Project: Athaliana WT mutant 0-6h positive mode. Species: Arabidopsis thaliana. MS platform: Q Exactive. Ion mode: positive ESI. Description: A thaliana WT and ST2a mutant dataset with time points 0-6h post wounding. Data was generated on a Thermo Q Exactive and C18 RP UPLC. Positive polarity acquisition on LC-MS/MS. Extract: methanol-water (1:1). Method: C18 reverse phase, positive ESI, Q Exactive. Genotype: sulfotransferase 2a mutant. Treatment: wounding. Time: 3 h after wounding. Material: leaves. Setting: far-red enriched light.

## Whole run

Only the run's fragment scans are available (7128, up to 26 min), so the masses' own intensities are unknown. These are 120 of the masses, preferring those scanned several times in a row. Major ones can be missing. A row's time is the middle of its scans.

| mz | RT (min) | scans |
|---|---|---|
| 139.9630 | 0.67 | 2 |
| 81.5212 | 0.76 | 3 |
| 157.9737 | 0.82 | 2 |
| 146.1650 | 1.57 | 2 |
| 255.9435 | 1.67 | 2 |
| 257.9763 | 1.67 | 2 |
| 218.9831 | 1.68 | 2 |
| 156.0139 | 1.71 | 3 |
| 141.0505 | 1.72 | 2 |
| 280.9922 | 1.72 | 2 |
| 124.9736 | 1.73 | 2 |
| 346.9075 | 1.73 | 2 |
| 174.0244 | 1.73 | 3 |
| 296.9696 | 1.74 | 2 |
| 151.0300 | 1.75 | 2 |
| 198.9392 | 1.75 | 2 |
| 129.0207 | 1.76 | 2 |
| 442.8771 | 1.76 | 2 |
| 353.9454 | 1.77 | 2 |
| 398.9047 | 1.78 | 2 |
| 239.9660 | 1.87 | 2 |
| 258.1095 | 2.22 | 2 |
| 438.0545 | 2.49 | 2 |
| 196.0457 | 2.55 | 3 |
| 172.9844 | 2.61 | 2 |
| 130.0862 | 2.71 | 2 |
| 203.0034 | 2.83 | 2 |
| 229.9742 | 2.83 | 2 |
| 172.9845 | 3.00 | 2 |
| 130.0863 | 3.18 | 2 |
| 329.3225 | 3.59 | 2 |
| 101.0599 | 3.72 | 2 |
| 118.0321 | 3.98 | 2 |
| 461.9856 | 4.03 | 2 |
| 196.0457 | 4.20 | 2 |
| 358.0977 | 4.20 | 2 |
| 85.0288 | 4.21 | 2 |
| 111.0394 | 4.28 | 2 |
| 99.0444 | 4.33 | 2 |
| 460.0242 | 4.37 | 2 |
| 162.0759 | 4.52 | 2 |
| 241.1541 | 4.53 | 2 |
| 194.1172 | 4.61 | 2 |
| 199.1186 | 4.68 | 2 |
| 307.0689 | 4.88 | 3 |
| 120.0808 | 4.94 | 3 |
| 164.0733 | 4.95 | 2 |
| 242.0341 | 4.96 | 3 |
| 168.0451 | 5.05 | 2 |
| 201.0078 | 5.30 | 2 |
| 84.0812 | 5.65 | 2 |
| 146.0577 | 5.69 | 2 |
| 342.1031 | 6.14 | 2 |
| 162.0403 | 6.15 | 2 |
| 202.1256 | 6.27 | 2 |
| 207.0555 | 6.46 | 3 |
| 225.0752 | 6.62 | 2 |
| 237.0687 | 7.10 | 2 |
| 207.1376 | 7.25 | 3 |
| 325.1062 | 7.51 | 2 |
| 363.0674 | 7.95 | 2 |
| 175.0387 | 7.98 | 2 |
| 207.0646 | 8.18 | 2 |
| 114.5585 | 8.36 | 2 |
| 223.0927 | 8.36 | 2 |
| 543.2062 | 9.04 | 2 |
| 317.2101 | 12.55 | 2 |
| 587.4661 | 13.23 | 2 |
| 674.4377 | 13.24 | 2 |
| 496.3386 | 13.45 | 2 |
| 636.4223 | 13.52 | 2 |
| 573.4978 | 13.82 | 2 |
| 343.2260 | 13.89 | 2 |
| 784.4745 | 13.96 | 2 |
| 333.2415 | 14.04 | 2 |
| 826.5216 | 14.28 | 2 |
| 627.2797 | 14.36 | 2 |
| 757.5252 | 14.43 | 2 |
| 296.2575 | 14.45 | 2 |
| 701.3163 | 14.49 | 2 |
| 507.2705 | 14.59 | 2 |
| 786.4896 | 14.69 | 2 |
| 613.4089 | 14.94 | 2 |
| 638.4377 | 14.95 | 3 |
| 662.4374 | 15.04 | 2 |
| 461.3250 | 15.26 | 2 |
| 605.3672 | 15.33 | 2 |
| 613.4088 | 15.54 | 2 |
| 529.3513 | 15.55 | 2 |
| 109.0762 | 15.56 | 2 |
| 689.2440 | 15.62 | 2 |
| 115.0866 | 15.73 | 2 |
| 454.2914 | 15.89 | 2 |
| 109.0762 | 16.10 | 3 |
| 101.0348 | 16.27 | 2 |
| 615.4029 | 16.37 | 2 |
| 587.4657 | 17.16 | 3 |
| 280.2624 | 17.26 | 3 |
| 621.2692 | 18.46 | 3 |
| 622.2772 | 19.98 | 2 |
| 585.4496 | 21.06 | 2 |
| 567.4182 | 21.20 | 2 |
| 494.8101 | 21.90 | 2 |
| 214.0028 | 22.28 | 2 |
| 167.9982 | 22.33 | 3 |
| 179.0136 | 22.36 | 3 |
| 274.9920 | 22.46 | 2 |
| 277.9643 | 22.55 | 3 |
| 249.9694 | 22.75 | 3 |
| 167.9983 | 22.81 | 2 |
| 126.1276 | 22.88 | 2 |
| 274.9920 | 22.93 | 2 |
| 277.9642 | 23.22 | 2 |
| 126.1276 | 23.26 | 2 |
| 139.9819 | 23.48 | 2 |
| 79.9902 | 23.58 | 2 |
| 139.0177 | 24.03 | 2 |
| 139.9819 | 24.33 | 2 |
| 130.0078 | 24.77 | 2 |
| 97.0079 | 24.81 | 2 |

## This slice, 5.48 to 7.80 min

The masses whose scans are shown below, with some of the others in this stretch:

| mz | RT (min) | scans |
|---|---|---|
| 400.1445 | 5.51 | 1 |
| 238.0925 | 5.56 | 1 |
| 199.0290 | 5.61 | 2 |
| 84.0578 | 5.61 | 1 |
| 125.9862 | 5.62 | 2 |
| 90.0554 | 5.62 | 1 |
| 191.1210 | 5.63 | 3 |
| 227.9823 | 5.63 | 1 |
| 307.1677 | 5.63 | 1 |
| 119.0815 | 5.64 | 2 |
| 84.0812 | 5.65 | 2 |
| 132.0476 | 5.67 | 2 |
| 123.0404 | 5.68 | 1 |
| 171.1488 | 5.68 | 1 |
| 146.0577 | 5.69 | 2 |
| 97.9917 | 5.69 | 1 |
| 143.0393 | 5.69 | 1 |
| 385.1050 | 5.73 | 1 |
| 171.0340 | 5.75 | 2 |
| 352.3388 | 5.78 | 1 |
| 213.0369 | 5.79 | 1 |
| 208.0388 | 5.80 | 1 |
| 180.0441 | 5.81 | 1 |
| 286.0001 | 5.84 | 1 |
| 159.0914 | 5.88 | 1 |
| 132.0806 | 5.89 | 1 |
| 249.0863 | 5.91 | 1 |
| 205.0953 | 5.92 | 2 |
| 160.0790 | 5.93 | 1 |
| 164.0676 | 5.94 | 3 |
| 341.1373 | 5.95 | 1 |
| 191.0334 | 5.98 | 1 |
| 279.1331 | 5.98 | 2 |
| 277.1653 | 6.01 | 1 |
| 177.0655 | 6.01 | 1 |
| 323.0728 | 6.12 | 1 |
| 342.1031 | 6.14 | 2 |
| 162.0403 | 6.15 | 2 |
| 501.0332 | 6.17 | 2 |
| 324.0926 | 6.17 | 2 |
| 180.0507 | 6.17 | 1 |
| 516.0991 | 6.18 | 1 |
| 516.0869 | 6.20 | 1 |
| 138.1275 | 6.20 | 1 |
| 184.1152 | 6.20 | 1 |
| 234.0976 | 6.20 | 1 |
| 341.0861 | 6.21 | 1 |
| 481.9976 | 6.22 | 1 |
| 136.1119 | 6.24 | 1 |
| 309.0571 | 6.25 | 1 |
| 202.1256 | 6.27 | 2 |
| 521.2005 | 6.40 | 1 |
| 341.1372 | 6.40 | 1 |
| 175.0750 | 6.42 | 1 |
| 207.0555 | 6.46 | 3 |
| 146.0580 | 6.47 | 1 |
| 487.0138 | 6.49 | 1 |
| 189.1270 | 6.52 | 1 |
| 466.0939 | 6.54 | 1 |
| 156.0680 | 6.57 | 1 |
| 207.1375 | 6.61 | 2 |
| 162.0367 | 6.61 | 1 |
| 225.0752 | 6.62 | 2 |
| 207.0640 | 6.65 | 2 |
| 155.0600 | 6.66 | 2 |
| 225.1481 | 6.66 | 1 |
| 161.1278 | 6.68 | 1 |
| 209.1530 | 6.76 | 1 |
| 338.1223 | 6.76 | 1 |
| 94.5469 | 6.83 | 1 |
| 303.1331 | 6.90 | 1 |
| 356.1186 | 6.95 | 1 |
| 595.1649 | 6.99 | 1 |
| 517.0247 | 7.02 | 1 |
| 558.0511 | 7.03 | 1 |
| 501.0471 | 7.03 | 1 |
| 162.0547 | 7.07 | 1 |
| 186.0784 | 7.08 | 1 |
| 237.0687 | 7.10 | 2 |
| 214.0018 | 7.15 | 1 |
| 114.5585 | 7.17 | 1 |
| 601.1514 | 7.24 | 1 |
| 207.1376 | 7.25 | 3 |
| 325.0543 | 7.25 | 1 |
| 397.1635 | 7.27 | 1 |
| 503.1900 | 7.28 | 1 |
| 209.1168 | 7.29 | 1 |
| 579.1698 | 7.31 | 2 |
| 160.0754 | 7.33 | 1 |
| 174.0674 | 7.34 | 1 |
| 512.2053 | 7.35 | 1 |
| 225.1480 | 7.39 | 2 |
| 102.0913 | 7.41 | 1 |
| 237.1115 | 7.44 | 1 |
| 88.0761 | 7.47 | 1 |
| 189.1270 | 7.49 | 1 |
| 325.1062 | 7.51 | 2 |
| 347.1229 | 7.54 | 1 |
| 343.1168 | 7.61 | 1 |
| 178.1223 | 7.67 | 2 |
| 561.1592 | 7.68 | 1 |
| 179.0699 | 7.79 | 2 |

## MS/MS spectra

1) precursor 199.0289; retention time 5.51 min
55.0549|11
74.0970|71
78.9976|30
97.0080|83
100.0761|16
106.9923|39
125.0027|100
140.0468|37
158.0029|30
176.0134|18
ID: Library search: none. No confident formula. Fragments with one fitting formula: 55.0549 C4H7+.

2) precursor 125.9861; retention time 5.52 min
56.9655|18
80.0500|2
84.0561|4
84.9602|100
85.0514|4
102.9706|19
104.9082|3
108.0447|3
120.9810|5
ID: Likely calcium adduct ion: CaC3H4NO2+.

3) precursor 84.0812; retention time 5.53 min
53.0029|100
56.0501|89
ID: Ion formula probably C5H10N+.

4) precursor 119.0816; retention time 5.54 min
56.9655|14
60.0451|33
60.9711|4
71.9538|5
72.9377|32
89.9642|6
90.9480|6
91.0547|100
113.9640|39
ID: Ion formula probably C4H11N2O2+. Much of the strong signal is not assigned to this ion.

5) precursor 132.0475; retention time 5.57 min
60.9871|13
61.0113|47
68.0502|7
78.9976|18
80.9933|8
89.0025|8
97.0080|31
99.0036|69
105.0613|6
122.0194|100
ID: Ion formula probably C5H10NOS+. Much of the strong signal is not assigned to this ion.

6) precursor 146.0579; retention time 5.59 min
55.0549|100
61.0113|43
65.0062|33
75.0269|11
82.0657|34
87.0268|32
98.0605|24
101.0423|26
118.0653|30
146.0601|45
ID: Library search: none. No confident formula. Fragments with one fitting formula: 98.0605 C5H8NO+, 82.0657 C5H8N+, 55.0549 C4H7+.

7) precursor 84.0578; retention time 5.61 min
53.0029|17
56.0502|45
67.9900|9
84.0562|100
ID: Ion formula probably C3H6N3+.

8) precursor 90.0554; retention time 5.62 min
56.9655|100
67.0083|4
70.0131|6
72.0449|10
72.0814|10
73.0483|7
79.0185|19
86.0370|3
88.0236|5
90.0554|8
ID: Ion C3H8NO2+, likely [M+H]+ of C3H7NO2; structure open. Much of the strong signal is not assigned to this ion.

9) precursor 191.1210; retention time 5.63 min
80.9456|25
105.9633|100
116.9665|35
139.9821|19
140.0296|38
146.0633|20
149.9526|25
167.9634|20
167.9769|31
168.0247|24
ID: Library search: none. No confident formula. Mass differences fit C2H7N to 146.0633.

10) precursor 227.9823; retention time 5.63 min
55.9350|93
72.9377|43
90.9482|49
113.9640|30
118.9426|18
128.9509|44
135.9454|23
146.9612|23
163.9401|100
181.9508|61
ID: Likely inorganic or metal-containing ion.

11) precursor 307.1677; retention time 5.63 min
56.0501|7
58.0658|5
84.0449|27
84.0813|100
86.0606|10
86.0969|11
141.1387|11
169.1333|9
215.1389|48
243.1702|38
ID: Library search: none. Candidate ion formulas, none certain: C13H27N2O4S+ 0.51. Top candidate: [M+H]+ of C13H26N2O4S. Under C13H27N2O4S+: fragment formulas: 243.1702 C12H23N2O3+, 215.1389 C10H19N2O3+, 169.1333 C9H17N2O+, 141.1387 C8H17N2+, 86.0969 C5H12N+, 86.0606 C4H8NO+, 84.0813 C5H10N+, 84.0449 C4H6NO+, 58.0658 C3H8N+, 56.0501 C3H6N+.

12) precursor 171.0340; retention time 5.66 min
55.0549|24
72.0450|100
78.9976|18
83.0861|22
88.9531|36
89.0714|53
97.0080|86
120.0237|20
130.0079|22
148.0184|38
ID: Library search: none. No confident formula. Fragments with one fitting formula: 55.0549 C4H7+.

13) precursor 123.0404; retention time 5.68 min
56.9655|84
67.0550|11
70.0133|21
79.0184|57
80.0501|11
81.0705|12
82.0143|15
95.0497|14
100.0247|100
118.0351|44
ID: Likely magnesium adduct ion: MgC4H7N2O+. A better scan would help confirm this.

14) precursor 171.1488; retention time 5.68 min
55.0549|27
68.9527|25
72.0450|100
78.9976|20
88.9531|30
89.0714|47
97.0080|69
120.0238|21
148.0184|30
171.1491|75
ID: [M+H]+ of C9H18N2O; best candidate, uncertain: 3-Cyclohexyl-1,1-dimethylurea, CN(C)C(=O)NC1CCCCC1.

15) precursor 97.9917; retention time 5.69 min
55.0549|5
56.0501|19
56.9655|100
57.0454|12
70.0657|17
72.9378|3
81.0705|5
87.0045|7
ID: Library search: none. No confident formula.

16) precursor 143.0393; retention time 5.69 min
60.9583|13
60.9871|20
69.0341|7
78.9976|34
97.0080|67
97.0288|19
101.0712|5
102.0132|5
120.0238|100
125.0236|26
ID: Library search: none. No confident formula. Fragments with one fitting formula: 69.0341 C4H5O+.

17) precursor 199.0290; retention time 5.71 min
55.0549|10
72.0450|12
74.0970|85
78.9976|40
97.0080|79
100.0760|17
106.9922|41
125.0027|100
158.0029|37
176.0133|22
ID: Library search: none. No confident formula. Fragments with one fitting formula: 72.0450 C3H6NO+, 55.0549 C4H7+.

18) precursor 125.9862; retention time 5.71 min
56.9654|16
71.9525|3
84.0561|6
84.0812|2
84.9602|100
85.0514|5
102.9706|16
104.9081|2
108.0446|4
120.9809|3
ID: Likely calcium adduct ion: CaC3H4NO2+.

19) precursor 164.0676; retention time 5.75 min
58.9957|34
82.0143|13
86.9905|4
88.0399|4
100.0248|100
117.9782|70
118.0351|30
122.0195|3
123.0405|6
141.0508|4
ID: Likely magnesium adduct ion: MgC8H12O2+.

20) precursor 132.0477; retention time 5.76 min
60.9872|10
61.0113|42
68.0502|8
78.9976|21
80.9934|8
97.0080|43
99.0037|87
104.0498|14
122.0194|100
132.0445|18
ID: Ion formula probably C5H10NOS+. Much of the strong signal is not assigned to this ion.

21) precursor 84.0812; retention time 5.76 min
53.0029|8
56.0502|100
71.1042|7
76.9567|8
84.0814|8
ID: Ion formula probably C5H10N+.
Peak assignments:
  84.0814 C5H10N+ (precursor)
  56.0502 C3H6N+ (loss of C2H4)

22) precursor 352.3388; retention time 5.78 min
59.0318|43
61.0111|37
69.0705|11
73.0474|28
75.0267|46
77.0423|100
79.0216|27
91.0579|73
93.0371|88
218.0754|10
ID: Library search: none. No confident formula. Fragments with one fitting formula: 69.0705 C5H9+.

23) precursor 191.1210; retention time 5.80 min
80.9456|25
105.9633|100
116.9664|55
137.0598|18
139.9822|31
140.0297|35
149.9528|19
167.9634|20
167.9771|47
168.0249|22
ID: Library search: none. No confident formula.

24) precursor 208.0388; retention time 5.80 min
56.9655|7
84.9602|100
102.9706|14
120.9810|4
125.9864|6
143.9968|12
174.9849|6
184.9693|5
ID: Likely inorganic or metal-containing ion.

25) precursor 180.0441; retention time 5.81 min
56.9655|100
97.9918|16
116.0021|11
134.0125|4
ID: Likely calcium adduct ion: CaC6H10N3O+.

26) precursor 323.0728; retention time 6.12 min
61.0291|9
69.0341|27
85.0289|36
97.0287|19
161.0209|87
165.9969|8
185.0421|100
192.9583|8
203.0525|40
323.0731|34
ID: [M+Na]+ of C13H16O8; a weak lead is Benzoic acid + 1O, O-Hex, O=C(O)c1ccccc1OC1OC(CO)C(O)C(O)C1O or something close to it. Likely class: Organooxygen compounds.
Ranked candidates for C13H16O8 [M+Na]+:
  Benzoic acid + 1O, O-Hex, O=C(O)c1ccccc1OC1OC(CO)C(O)C(O)C1O, p=9%
  glucosyl salicylate, O=C(OC1OC(CO)C(O)C(O)C1O)c1ccccc1O, p=6%
  not listed, p=85%
Peak assignments:
  323.0731 C13H16NaO8+ (precursor)
  203.0525 C6H12NaO6+
  185.0421 C6H10NaO5+
  161.0209 C7H6NaO3+
  97.0287 C5H5O2+
  85.0289 C4H5O2+
  69.0341 C4H5O+
  61.0291 C2H5O2+

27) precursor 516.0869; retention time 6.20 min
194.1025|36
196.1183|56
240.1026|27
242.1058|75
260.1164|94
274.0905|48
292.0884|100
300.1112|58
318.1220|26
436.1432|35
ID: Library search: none. No confident formula.

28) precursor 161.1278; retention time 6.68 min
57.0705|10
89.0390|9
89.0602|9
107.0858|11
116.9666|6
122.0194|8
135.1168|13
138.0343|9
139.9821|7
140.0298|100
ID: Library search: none. No confident formula. Fragments with one fitting formula: 89.0602 C4H9O2+, 57.0705 C4H9+.

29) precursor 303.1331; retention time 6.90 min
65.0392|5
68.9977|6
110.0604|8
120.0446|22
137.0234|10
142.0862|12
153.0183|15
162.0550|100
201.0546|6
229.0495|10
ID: Ion formula probably C16H19N2O4+. Another ion of the same compound would help confirm this.
Peak assignments:
  229.0495 C13H9O4+ (loss of C3H10N2)
  201.0546 C12H9O3+
  162.0550 C9H8NO2+
  153.0183 C7H5O4+
  142.0862 C7H12NO2+
  137.0234 C7H5O3+
  120.0446 C7H6NO+
  110.0604 C6H8NO+
  68.9977 C3HO2+
  65.0392 C5H5+

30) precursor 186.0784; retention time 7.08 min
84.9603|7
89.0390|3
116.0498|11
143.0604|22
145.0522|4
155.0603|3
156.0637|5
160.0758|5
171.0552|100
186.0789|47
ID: Likely calcium adduct ion: CaC5H14N4O+.

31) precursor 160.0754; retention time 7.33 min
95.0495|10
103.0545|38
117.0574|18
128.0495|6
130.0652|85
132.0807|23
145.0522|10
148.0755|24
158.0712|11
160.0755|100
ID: The ion is C10H10NO+. Likely class: Indoles and derivatives.
Peak assignments:
  145.0522 C9H7NO+•
  132.0807 C9H10N+ (loss of CO)
  130.0652 C9H8N+ (loss of CH2O)
  128.0495 C9H6N+ (loss of CH4O)
  117.0574 C8H7N+•
  103.0545 C8H7+ (loss of C2H3NO)
  95.0495 C6H7O+ (loss of C4H3N)

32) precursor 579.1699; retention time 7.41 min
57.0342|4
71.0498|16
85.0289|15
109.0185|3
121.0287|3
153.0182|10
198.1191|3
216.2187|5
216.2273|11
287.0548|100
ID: [M+H]+, C27H30O14, CC1OC(Oc2cc(O)c3c(=O)c(OC4OC(C)C(O)C(O)C4O)c(-c4ccc(O)cc4)oc3c2)C(O)C(O)C1O, Kaempferitrin [level 2] Regioisomers cannot be ruled out by MS2. (Phenylpropanoids and polyketides > Flavonoids).
Peak assignments:
  287.0548 C15H11O6+
  153.0182 C7H5O4+
  121.0287 C7H5O2+
  85.0289 C4H5O2+
  71.0498 C4H7O+
  57.0342 C3H5O+

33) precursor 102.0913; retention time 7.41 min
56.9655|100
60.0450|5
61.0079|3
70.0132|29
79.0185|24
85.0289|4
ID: Ion formula probably C5H12NO+. Another ion of the same compound would help confirm this. Much of the strong signal is not assigned to this ion.

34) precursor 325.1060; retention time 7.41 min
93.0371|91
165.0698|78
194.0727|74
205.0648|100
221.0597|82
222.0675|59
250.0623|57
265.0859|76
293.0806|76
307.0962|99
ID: The ion is C19H17O5+.
Peak assignments:
  307.0962 C19H15O4+ (loss of H2O)
  293.0806 C18H13O4+ (loss of CH4O)
  265.0859 C17H13O3+ (loss of C2H4O2)
  250.0623 C16H10O3+•
  222.0675 C15H10O2+•
  221.0597 C15H9O2+
  205.0648 C15H9O+
  194.0727 C14H10O+•
  165.0698 C13H9+

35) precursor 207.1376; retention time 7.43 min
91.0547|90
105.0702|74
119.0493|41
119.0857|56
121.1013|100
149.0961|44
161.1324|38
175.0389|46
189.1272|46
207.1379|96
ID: The ion is C13H19O2+.
Peak assignments:
  207.1379 C13H19O2+ (precursor)
  189.1272 C13H17O+ (loss of H2O)
  161.1324 C12H17+ (loss of CH2O2)
  149.0961 C10H13O+ (loss of C3H6O)
  121.1013 C9H13+ (loss of C4H6O2)
  119.0857 C9H11+ (loss of C4H8O2)
  119.0493 C8H7O+ (loss of C5H12O)
  105.0702 C8H9+
  91.0547 C7H7+

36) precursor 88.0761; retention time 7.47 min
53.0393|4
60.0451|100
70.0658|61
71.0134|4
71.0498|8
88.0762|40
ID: Ion C4H10NO+, likely [M+H]+ of C4H9NO; structure open.
Ranked candidates for C4H9NO [M+H]+:
  N-ethylacetamide, CCNC(C)=O, p=41%
  3-methylazetidin-2-ol, CC1CNC1O, p=6%
  1-methylazetidin-2-ol, CN1CCC1O, p=6%
  2-methylazetidin-2-ol, CC1(O)CCN1, p=4%
  not listed, p=43%
Peak assignments:
  88.0762 C4H10NO+ (precursor)
  71.0498 C4H7O+ (loss of NH3)
  70.0658 C4H8N+ (loss of H2O)
  60.0451 C2H6NO+ (loss of C2H4)
  53.0393 C4H5+ (loss of H2O + NH3)

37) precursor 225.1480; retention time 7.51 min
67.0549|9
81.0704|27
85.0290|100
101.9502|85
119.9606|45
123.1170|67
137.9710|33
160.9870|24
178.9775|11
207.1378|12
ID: Ion C13H21O3+, likely [M+H]+ of C13H20O3; structure open.
Peak assignments:
  207.1378 C13H19O2+ (loss of H2O)
  123.1170 C9H15+
  85.0290 C4H5O2+
  81.0704 C6H9+
  67.0549 C5H7+

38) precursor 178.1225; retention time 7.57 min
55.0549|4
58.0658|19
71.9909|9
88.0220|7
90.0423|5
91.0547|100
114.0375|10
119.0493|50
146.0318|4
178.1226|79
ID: The ion is C11H16NO+.
Ranked candidates for C11H16NO [M]+:
  trimethyl-(2-oxo-1-phenylethyl)azanium, C[N+](C)(C)C(C=O)c1ccccc1, p=9%
  (4-formylphenyl)methyl-trimethylazanium, C[N+](C)(C)Cc1ccc(C=O)cc1, p=9%
  trimethyl(phenacyl)azanium, C[N+](C)(C)CC(=O)c1ccccc1, p=7%
  not listed, p=75%
Peak assignments:
  178.1226 C11H16NO+ (precursor)
  119.0493 C8H7O+ (loss of C3H9N)
  91.0547 C7H7+ (loss of C4H9NO)
  58.0658 C3H8N+
  55.0549 C4H7+

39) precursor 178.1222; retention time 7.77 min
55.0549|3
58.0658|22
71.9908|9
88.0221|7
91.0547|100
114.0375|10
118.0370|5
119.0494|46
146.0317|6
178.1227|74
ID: The ion is C11H16NO+.
Ranked candidates for C11H16NO [M]+:
  trimethyl-(2-oxo-1-phenylethyl)azanium, C[N+](C)(C)C(C=O)c1ccccc1, p=9%
  (4-formylphenyl)methyl-trimethylazanium, C[N+](C)(C)Cc1ccc(C=O)cc1, p=9%
  trimethyl(phenacyl)azanium, C[N+](C)(C)CC(=O)c1ccccc1, p=7%
  not listed, p=75%
Peak assignments:
  178.1227 C11H16NO+ (precursor)
  119.0494 C8H7O+ (loss of C3H9N)
  91.0547 C7H7+ (loss of C4H9NO)
  58.0658 C3H8N+

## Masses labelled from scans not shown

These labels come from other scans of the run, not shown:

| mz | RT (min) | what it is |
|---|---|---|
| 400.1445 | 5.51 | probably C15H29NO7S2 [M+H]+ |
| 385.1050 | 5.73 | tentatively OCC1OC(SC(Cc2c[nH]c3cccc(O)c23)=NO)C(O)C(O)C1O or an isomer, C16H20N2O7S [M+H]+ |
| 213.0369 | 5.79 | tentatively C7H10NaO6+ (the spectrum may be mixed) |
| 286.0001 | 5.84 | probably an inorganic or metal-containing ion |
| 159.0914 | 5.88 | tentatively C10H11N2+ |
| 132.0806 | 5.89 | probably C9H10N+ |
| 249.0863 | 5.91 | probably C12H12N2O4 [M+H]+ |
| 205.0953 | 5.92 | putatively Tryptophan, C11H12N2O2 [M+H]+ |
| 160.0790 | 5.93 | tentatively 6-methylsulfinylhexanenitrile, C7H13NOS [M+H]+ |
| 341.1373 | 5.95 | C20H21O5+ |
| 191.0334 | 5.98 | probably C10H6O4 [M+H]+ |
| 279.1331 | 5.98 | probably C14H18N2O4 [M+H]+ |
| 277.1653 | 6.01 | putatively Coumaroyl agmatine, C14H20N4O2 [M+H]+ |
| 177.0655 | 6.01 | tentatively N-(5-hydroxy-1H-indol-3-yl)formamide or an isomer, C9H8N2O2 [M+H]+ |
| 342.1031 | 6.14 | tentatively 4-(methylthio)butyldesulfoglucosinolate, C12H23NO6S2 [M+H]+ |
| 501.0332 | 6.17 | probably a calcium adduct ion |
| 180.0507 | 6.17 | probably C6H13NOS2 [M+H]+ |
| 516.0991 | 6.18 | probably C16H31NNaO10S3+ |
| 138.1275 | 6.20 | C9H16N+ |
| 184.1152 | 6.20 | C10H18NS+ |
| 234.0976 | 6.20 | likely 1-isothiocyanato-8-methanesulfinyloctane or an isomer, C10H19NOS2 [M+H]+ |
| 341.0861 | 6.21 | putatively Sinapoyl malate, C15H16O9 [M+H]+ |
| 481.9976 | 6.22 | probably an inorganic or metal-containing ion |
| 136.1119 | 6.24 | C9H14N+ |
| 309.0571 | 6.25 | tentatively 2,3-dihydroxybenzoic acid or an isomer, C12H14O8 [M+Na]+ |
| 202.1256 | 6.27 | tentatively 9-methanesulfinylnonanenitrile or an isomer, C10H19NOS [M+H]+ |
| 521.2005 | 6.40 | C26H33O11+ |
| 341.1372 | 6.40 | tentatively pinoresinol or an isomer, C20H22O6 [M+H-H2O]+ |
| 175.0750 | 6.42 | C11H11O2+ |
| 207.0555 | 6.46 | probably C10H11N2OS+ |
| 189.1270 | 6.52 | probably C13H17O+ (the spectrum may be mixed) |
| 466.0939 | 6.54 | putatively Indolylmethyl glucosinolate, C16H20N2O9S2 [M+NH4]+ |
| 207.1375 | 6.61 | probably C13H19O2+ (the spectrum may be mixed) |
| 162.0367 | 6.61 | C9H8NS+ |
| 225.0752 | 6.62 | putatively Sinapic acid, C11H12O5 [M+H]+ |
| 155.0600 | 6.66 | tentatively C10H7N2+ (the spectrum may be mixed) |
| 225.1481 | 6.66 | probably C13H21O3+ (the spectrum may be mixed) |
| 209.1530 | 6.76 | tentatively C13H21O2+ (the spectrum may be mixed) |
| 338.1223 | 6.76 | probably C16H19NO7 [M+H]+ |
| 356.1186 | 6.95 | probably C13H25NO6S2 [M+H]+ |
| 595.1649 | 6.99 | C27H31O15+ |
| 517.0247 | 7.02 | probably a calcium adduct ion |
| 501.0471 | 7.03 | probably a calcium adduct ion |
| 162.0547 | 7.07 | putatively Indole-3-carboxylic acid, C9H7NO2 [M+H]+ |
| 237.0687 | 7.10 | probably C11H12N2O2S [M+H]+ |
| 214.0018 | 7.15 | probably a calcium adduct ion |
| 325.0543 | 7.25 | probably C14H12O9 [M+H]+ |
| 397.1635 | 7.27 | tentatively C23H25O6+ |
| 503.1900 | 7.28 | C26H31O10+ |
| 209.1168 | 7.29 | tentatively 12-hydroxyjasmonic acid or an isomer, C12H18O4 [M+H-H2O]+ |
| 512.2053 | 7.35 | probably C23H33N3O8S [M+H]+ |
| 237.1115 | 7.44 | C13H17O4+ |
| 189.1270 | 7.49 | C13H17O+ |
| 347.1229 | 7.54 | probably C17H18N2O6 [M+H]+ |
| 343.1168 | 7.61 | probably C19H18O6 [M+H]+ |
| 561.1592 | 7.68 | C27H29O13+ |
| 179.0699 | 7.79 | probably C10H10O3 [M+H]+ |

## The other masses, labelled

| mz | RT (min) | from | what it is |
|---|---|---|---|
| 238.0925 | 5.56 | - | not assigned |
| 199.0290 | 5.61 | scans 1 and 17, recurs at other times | not assigned (perhaps background, or a peak's tail) |
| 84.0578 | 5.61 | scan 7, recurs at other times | tentatively C3H6N3+ (perhaps background, or a peak's tail) |
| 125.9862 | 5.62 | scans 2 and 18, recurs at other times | probably a calcium adduct ion (perhaps background, or a peak's tail) |
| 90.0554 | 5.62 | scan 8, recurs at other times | probably C3H7NO2 [M+H]+ (the spectrum may be mixed) (perhaps background, or a peak's tail) |
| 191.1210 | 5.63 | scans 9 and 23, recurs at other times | not assigned (perhaps background, or a peak's tail) |
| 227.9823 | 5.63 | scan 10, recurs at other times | probably an inorganic or metal-containing ion (perhaps background, or a peak's tail) |
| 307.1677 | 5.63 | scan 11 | not assigned |
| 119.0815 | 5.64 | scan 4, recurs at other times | tentatively C4H11N2O2+ (the spectrum may be mixed) (perhaps background, or a peak's tail) |
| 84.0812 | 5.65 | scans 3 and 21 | tentatively C5H10N+ |
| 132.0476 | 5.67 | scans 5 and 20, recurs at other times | tentatively C5H10NOS+ (the spectrum may be mixed) (perhaps background, or a peak's tail) |
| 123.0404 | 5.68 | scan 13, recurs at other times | probably a magnesium adduct ion (perhaps background, or a peak's tail) |
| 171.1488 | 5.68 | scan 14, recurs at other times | tentatively 3-Cyclohexyl-1,1-dimethylurea, C9H18N2O [M+H]+ (perhaps background, or a peak's tail) |
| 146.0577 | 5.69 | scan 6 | not assigned |
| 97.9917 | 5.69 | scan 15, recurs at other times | not assigned (perhaps background, or a peak's tail) |
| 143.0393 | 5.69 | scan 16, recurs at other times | not assigned (perhaps background, or a peak's tail) |
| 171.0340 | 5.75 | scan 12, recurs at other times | not assigned (perhaps background, or a peak's tail) |
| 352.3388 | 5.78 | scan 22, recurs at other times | not assigned (perhaps background, or a peak's tail) |
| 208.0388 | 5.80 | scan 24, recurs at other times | probably an inorganic or metal-containing ion (perhaps background, or a peak's tail) |
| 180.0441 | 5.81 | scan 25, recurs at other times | probably a calcium adduct ion (perhaps background, or a peak's tail) |
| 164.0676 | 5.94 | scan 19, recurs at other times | probably a magnesium adduct ion (perhaps background, or a peak's tail) |
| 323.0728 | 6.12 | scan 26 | tentatively Benzoic acid + 1O, O-Hex or an isomer, C13H16O8 [M+Na]+ |
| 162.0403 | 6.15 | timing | probably [M+H-H2O]+ of the molecule that gives 180.0507 (C6H13NOS2) |
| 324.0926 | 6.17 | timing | probably [M+H-H2O]+ of the molecule that gives 342.1031 (tentatively 4-(methylthio)butyldesulfoglucosinolate) |
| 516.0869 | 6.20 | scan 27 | not assigned |
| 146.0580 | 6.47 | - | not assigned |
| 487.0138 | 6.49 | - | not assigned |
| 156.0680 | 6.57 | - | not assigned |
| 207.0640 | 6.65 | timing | probably [M+H-H2O]+ of the molecule that gives 225.0752 (putatively Sinapic acid) |
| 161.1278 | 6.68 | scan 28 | not assigned |
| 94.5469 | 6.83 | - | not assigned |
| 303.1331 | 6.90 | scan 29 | tentatively C16H19N2O4+ |
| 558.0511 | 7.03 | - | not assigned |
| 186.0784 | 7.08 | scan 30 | probably a calcium adduct ion |
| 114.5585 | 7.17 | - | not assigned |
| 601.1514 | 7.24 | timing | probably [M+Na]+ of the molecule that gives 579.1698 (putatively Kaempferitrin or an isomer) |
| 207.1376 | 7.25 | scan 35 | C13H19O2+ |
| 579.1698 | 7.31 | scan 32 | putatively Kaempferitrin or an isomer, C27H30O14 [M+H]+ |
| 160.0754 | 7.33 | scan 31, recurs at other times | C10H10NO+ (perhaps background, or a peak's tail) |
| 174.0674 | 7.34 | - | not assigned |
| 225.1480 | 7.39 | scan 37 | probably C13H20O3 [M+H]+ |
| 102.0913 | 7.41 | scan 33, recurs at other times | tentatively C5H12NO+ (the spectrum may be mixed) (perhaps background, or a peak's tail) |
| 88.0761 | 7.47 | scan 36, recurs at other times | probably C4H9NO [M+H]+ (perhaps background, or a peak's tail) |
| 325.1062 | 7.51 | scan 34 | C19H17O5+ |
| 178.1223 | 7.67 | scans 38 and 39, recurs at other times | C11H16NO+ (perhaps background, or a peak's tail) |

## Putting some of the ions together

- At 6.14 min, 2 masses probably come from one molecule, tentatively 4-(methylthio)butyldesulfoglucosinolate (C12H23NO6S2): 342.1031 [M+H]+ and 324.0926 [M+H-H2O]+.
- At 6.17 min, 2 masses probably come from one molecule, C6H13NOS2: 180.0507 [M+H]+ and 162.0403 [M+H-H2O]+.
- At 6.62 min, 2 masses probably come from one molecule, putatively Sinapic acid (C11H12O5): 225.0752 [M+H]+ and 207.0640 [M+H-H2O]+.
- At 7.31 min, 2 masses probably come from one molecule, putatively Kaempferitrin or an isomer (C27H30O14): 579.1698 [M+H]+ and 601.1514 [M+Na]+.